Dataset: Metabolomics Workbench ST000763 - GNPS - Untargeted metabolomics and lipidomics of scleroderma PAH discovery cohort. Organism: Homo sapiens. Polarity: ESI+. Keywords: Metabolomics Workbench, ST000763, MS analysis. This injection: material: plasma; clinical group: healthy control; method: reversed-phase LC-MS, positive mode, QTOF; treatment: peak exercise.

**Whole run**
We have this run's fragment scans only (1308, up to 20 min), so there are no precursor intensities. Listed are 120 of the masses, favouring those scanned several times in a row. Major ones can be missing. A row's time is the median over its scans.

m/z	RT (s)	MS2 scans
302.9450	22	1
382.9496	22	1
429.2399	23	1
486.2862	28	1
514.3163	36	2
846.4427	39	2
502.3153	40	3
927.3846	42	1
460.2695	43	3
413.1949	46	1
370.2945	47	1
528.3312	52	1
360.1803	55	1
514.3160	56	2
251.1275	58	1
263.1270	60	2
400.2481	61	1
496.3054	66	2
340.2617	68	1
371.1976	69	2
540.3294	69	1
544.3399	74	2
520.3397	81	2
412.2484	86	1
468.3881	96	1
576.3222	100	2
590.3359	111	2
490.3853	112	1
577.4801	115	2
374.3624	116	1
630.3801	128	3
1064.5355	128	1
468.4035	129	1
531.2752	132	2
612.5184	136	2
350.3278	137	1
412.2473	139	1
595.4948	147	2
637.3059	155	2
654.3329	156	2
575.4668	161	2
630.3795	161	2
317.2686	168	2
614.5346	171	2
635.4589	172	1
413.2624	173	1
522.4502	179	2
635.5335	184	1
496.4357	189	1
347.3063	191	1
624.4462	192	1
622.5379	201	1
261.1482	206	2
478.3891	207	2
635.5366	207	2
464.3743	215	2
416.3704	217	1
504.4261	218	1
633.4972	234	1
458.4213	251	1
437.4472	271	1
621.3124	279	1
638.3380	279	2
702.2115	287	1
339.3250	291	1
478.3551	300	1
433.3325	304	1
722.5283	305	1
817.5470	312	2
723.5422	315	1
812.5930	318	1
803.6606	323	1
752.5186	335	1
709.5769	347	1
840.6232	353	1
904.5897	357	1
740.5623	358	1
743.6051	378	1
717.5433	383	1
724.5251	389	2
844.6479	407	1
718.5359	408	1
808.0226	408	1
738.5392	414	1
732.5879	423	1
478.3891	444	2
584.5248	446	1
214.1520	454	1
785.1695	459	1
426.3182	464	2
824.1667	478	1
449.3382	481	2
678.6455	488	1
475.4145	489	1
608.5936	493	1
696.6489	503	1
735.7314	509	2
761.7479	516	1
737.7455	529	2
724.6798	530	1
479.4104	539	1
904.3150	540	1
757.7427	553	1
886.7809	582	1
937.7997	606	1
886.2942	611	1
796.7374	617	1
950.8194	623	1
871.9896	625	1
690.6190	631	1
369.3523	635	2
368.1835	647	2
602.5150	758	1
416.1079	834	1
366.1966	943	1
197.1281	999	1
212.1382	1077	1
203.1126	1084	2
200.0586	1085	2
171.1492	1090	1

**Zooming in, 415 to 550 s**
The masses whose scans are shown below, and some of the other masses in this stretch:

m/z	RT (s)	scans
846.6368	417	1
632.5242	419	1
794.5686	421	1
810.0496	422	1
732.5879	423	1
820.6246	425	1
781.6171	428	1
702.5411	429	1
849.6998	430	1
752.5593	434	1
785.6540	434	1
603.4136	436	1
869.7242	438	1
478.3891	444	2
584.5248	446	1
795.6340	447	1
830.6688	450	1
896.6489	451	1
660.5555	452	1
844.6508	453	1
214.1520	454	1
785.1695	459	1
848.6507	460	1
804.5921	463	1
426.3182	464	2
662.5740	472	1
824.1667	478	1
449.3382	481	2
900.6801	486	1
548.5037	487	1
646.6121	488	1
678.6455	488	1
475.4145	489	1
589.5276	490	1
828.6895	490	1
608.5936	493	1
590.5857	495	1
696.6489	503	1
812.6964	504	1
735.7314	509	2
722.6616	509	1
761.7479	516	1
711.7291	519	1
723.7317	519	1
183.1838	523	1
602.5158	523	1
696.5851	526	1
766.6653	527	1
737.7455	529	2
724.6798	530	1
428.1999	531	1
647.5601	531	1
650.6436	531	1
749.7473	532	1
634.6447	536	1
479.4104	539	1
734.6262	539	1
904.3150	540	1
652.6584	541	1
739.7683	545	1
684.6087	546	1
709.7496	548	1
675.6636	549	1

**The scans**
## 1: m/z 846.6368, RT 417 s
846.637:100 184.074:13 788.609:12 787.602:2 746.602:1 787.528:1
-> ether phosphatidylcholine; PC O-42:7; C50H88NO7P; [M+H]+.
Peak assignments:
  m/z 184.074 C5H15NO4P+
  m/z 787.602 C48H84O6P+ (C2H5NO lost)
  m/z 788.609 C48H85O6P+•
  m/z 846.637 C50H89NO7P+ precursor

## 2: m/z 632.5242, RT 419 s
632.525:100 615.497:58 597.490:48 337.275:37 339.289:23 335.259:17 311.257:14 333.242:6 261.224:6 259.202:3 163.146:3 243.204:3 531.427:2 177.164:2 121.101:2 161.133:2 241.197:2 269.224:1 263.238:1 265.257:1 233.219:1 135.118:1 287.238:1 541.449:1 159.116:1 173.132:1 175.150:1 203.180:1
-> Fragments are those of a diacylglycerol. Mass fits DG 36:5, C39H66O5, as [M+NH4]+.
Peak assignments:
  m/z 311.257 C19H35O3+
  m/z 333.242 C21H33O3+
  m/z 335.259 C21H35O3+
  m/z 337.275 C21H37O3+
  m/z 339.289 C21H39O3+
  m/z 597.490 C39H65O4+ (H2O + NH3 lost)
  m/z 615.497 C39H67O5+ (NH3 lost)
  m/z 632.525 C39H70NO5+ precursor

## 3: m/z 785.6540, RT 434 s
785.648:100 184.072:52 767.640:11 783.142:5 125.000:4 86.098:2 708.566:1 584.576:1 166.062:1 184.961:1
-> Level 3: SM 40:2;O2 | C45H89N2O6P | [M+H]+.
Peak assignments:
  m/z 125.000 C2H6O4P+
  m/z 767.640 C45H88N2O5P+ (H2O lost)
  m/z 785.648 C45H90N2O6P+ precursor

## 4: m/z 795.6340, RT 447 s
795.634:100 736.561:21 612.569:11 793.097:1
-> C44H89N2NaO6P+; most likely C44H89N2O6P as [M+Na]+. No structure assigned. Confidence 0.97. Likely class: Sphingolipids.
Peak assignments:
  m/z 612.569 C39H75NNaO2+
  m/z 736.561 C41H80NNaO6P+ (C3H9N lost)
  m/z 795.634 C44H89N2NaO6P+ precursor

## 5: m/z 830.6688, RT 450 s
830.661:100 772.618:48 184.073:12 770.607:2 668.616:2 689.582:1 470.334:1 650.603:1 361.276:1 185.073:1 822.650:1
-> Tentative composition C47H93NO8P+.

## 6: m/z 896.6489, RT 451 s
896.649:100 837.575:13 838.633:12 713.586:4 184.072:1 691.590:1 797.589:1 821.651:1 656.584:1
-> C52H92NNaO7P+; most likely C52H92NO7P as [M+Na]+. No structure assigned. Confidence 0.91. Likely class: Glycerophospholipids.
Peak assignments:
  m/z 837.575 C49H83NaO7P+ (C3H9N lost)
  m/z 896.649 C52H92NNaO7P+ precursor

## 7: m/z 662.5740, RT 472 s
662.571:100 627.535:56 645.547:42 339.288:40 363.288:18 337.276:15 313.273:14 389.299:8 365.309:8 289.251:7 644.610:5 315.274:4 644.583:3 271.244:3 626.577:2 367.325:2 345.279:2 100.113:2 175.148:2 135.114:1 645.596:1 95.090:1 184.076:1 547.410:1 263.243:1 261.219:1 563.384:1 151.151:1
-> Composition C41H76NO5+; not identified further. Confidence 0.99. Likely class: Glycerolipids.
Peak assignments:
  m/z 271.244 C20H31+
  m/z 313.273 C19H37O3+
  m/z 339.288 C21H39O3+
  m/z 627.535 C41H71O4+ (H2O + NH3 lost)
  m/z 645.547 C41H73O5+ (NH3 lost)
  m/z 662.571 C41H76NO5+ precursor

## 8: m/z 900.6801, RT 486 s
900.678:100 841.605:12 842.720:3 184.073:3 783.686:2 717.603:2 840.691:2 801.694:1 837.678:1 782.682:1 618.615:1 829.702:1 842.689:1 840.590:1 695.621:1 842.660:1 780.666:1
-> C52H96NNaO7P+; most likely C52H96NO7P as [M+Na]+. No structure assigned. Confidence 0.91.
Peak assignments:
  m/z 840.691 C49H95NO7P+ (C3HNa lost)
  m/z 841.605 C49H87NaO7P+ (C3H9N lost)
  m/z 900.678 C52H96NNaO7P+ precursor

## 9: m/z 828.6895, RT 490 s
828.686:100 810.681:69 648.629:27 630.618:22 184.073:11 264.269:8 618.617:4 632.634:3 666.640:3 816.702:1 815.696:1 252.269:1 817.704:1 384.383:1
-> C48H94NO9+ fits the precursor's mass; [M+H]+ of C48H93NO9. Structure not assigned.
Peak assignments:
  m/z 264.269 C18H34N+
  m/z 618.617 C41H80NO2+
  m/z 630.618 C42H80NO2+
  m/z 632.634 C42H82NO2+
  m/z 648.629 C42H82NO3+
  m/z 666.640 C42H84NO4+
  m/z 810.681 C48H92NO8+ (H2O lost)
  m/z 828.686 C48H94NO9+ precursor

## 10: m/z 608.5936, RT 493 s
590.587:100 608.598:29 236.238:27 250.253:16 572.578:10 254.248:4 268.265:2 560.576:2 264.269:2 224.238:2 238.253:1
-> A weak lead: Cer 39:1;O2, C39H77NO3, [M+H]+. Confidence 0.62.
Peak assignments:
  m/z 236.238 C16H30N+
  m/z 250.253 C17H32N+
  m/z 572.578 C39H74NO+ (2 H2O lost)
  m/z 590.587 C39H76NO2+ (H2O lost)
  m/z 608.598 C39H78NO3+ precursor

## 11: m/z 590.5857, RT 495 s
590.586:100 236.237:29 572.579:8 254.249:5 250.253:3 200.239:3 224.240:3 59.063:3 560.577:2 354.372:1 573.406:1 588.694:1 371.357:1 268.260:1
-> Appears at about the same time as scan 10, and together they fit one molecule, C39H77NO3, as [M+H]+ there and [M+H-H2O]+ here. The ion is then C39H76NO2+.
Peak assignments:
  m/z 200.239 C13H30N+
  m/z 236.237 C16H30N+
  m/z 250.253 C17H32N+
  m/z 254.249 C16H32NO+
  m/z 354.372 C23H48NO+
  m/z 560.577 C38H74NO+ (CH2O lost)
  m/z 572.579 C39H74NO+ (H2O lost)
  m/z 590.586 C39H76NO2+ precursor

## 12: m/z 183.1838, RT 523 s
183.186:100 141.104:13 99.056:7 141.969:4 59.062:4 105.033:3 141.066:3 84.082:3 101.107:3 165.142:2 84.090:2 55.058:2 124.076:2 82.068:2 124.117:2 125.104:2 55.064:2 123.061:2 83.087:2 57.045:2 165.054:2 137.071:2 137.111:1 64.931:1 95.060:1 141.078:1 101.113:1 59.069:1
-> Small ions: 101.107 C5H13N2+.

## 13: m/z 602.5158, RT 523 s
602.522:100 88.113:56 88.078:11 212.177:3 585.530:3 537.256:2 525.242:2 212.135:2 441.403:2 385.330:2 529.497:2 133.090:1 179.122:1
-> Small ions: 88.113 C5H14N+. Tentative formulas, best first: C38H68NO4+, score 0.47.

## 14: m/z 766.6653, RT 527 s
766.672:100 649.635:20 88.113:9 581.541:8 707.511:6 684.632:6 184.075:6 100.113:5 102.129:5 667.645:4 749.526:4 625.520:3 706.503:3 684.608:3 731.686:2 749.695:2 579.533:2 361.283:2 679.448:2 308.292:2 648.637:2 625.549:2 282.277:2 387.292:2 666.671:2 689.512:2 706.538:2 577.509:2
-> Small ions: 102.129 C6H16N+, 100.113 C6H14N+, 88.113 C5H14N+.

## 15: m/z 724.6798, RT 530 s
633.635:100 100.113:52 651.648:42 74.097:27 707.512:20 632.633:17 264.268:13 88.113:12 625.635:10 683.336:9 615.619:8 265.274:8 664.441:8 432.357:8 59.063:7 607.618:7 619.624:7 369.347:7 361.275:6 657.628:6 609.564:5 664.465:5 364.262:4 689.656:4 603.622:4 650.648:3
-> Small ions: 100.113 C6H14N+, 88.113 C5H14N+, 74.097 C4H12N+.

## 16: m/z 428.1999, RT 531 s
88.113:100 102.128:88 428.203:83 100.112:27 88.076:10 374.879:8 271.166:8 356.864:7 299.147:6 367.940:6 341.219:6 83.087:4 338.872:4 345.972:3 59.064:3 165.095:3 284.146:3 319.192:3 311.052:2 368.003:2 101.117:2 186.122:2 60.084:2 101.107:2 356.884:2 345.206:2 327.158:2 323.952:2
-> Small ions: 102.128 C6H16N+, 100.112 C6H14N+, 88.113 C5H14N+, 88.076 C4H10NO+.

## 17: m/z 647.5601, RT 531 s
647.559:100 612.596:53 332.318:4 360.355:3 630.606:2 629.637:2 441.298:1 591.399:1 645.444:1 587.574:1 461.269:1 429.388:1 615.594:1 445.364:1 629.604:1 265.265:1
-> Tentative composition C39H76NaO5+.

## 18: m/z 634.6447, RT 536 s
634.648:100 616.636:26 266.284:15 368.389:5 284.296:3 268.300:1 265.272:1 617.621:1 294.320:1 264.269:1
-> Composition C42H84NO2+; not identified further.

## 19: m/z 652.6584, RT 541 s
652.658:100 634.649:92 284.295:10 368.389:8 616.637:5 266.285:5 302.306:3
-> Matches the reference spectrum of Cer 42:0;O2: C42H85NO3, ion [M+H]+.
Peak assignments:
  m/z 266.285 C18H36N+
  m/z 284.295 C18H38NO+
  m/z 302.306 C18H40NO2+
  m/z 368.389 C24H50NO+
  m/z 616.637 C42H82NO+ (2 H2O lost)
  m/z 634.649 C42H84NO2+ (H2O lost)
  m/z 652.658 C42H86NO3+ precursor

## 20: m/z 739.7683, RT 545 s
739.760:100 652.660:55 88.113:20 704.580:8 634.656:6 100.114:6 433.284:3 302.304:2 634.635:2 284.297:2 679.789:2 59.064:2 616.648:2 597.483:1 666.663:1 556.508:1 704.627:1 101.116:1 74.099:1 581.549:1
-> Small ions: 88.113 C5H14N+. Tentative formulas, best first: C47H99N2O3+, score 0.10.

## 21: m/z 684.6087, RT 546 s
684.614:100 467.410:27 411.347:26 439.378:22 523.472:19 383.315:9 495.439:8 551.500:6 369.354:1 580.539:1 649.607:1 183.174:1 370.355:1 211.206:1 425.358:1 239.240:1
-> C41H82NO6+; most likely C41H78O6 as [M+NH4]+. No structure assigned. Confidence 1.00. Likely class: Glycerolipids.
Peak assignments:
  m/z 369.354 C27H45+
  m/z 383.315 C23H43O4+
  m/z 411.347 C25H47O4+
  m/z 439.378 C27H51O4+
  m/z 467.410 C29H55O4+
  m/z 523.472 C33H63O4+
  m/z 684.614 C41H82NO6+ precursor

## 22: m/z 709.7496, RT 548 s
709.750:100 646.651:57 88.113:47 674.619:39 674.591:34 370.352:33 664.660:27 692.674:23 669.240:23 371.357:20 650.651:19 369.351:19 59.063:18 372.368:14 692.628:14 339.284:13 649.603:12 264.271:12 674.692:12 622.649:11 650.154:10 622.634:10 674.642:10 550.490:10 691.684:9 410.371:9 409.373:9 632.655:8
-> Small ions: 88.113 C5H14N+.

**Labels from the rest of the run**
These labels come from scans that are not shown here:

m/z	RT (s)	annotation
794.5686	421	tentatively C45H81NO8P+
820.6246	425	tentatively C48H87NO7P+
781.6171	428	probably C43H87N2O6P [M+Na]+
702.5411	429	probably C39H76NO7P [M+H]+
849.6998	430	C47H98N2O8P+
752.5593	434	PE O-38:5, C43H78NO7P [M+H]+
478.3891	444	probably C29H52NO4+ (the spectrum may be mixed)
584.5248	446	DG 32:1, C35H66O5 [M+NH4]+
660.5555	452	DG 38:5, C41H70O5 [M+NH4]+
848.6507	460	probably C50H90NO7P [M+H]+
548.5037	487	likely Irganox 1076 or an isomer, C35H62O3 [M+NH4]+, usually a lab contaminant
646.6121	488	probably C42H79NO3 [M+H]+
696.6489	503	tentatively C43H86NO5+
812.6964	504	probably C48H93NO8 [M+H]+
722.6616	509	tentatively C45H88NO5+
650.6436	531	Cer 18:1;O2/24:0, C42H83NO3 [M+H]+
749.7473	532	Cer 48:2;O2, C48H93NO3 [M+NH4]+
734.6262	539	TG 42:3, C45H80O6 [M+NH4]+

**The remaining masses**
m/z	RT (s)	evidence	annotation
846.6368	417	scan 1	PC O-42:7, C50H88NO7P [M+H]+
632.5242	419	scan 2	DG 36:5, C39H66O5 [M+NH4]+
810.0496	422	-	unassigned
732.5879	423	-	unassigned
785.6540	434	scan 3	SM 40:2;O2, C45H89N2O6P [M+H]+
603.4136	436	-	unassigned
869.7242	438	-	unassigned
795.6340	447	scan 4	probably C44H89N2O6P [M+Na]+
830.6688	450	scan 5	tentatively C47H93NO8P+
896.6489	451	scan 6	probably C52H92NO7P [M+Na]+
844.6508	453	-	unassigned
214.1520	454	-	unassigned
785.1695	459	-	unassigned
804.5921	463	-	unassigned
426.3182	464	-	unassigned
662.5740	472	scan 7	C41H76NO5+
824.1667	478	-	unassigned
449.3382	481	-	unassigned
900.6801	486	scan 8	probably C52H96NO7P [M+Na]+
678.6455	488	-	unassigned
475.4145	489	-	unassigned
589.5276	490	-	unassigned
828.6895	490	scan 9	probably C48H93NO9 [M+H]+
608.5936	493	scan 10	tentatively Cer 39:1;O2, C39H77NO3 [M+H]+
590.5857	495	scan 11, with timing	probably [M+H-H2O]+ of the molecule that gives 608.5936 (tentatively Cer 39:1;O2)
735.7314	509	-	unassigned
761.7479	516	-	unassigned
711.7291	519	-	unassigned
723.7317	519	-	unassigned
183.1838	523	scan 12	unassigned
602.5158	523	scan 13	unassigned
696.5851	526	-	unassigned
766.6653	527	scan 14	unassigned
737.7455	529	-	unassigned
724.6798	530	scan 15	unassigned
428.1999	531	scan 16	unassigned
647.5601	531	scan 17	tentatively C39H76NaO5+
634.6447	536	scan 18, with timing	probably [M+H-H2O]+ of the molecule that gives 652.6584 (putatively Cer 42:0;O2)
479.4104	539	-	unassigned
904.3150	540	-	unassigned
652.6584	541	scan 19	putatively Cer 42:0;O2, C42H85NO3 [M+H]+
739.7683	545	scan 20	unassigned
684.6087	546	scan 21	probably C41H78O6 [M+NH4]+
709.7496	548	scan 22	unassigned
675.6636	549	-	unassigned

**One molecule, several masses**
- At 493 s, 2 masses probably come from one molecule, tentatively Cer 39:1;O2 (C39H77NO3): 608.5936 [M+H]+ and 590.5857 [M+H-H2O]+.
- At 541 s, 2 masses probably come from one molecule, putatively Cer 42:0;O2 (C42H85NO3): 652.6584 [M+H]+ and 634.6447 [M+H-H2O]+.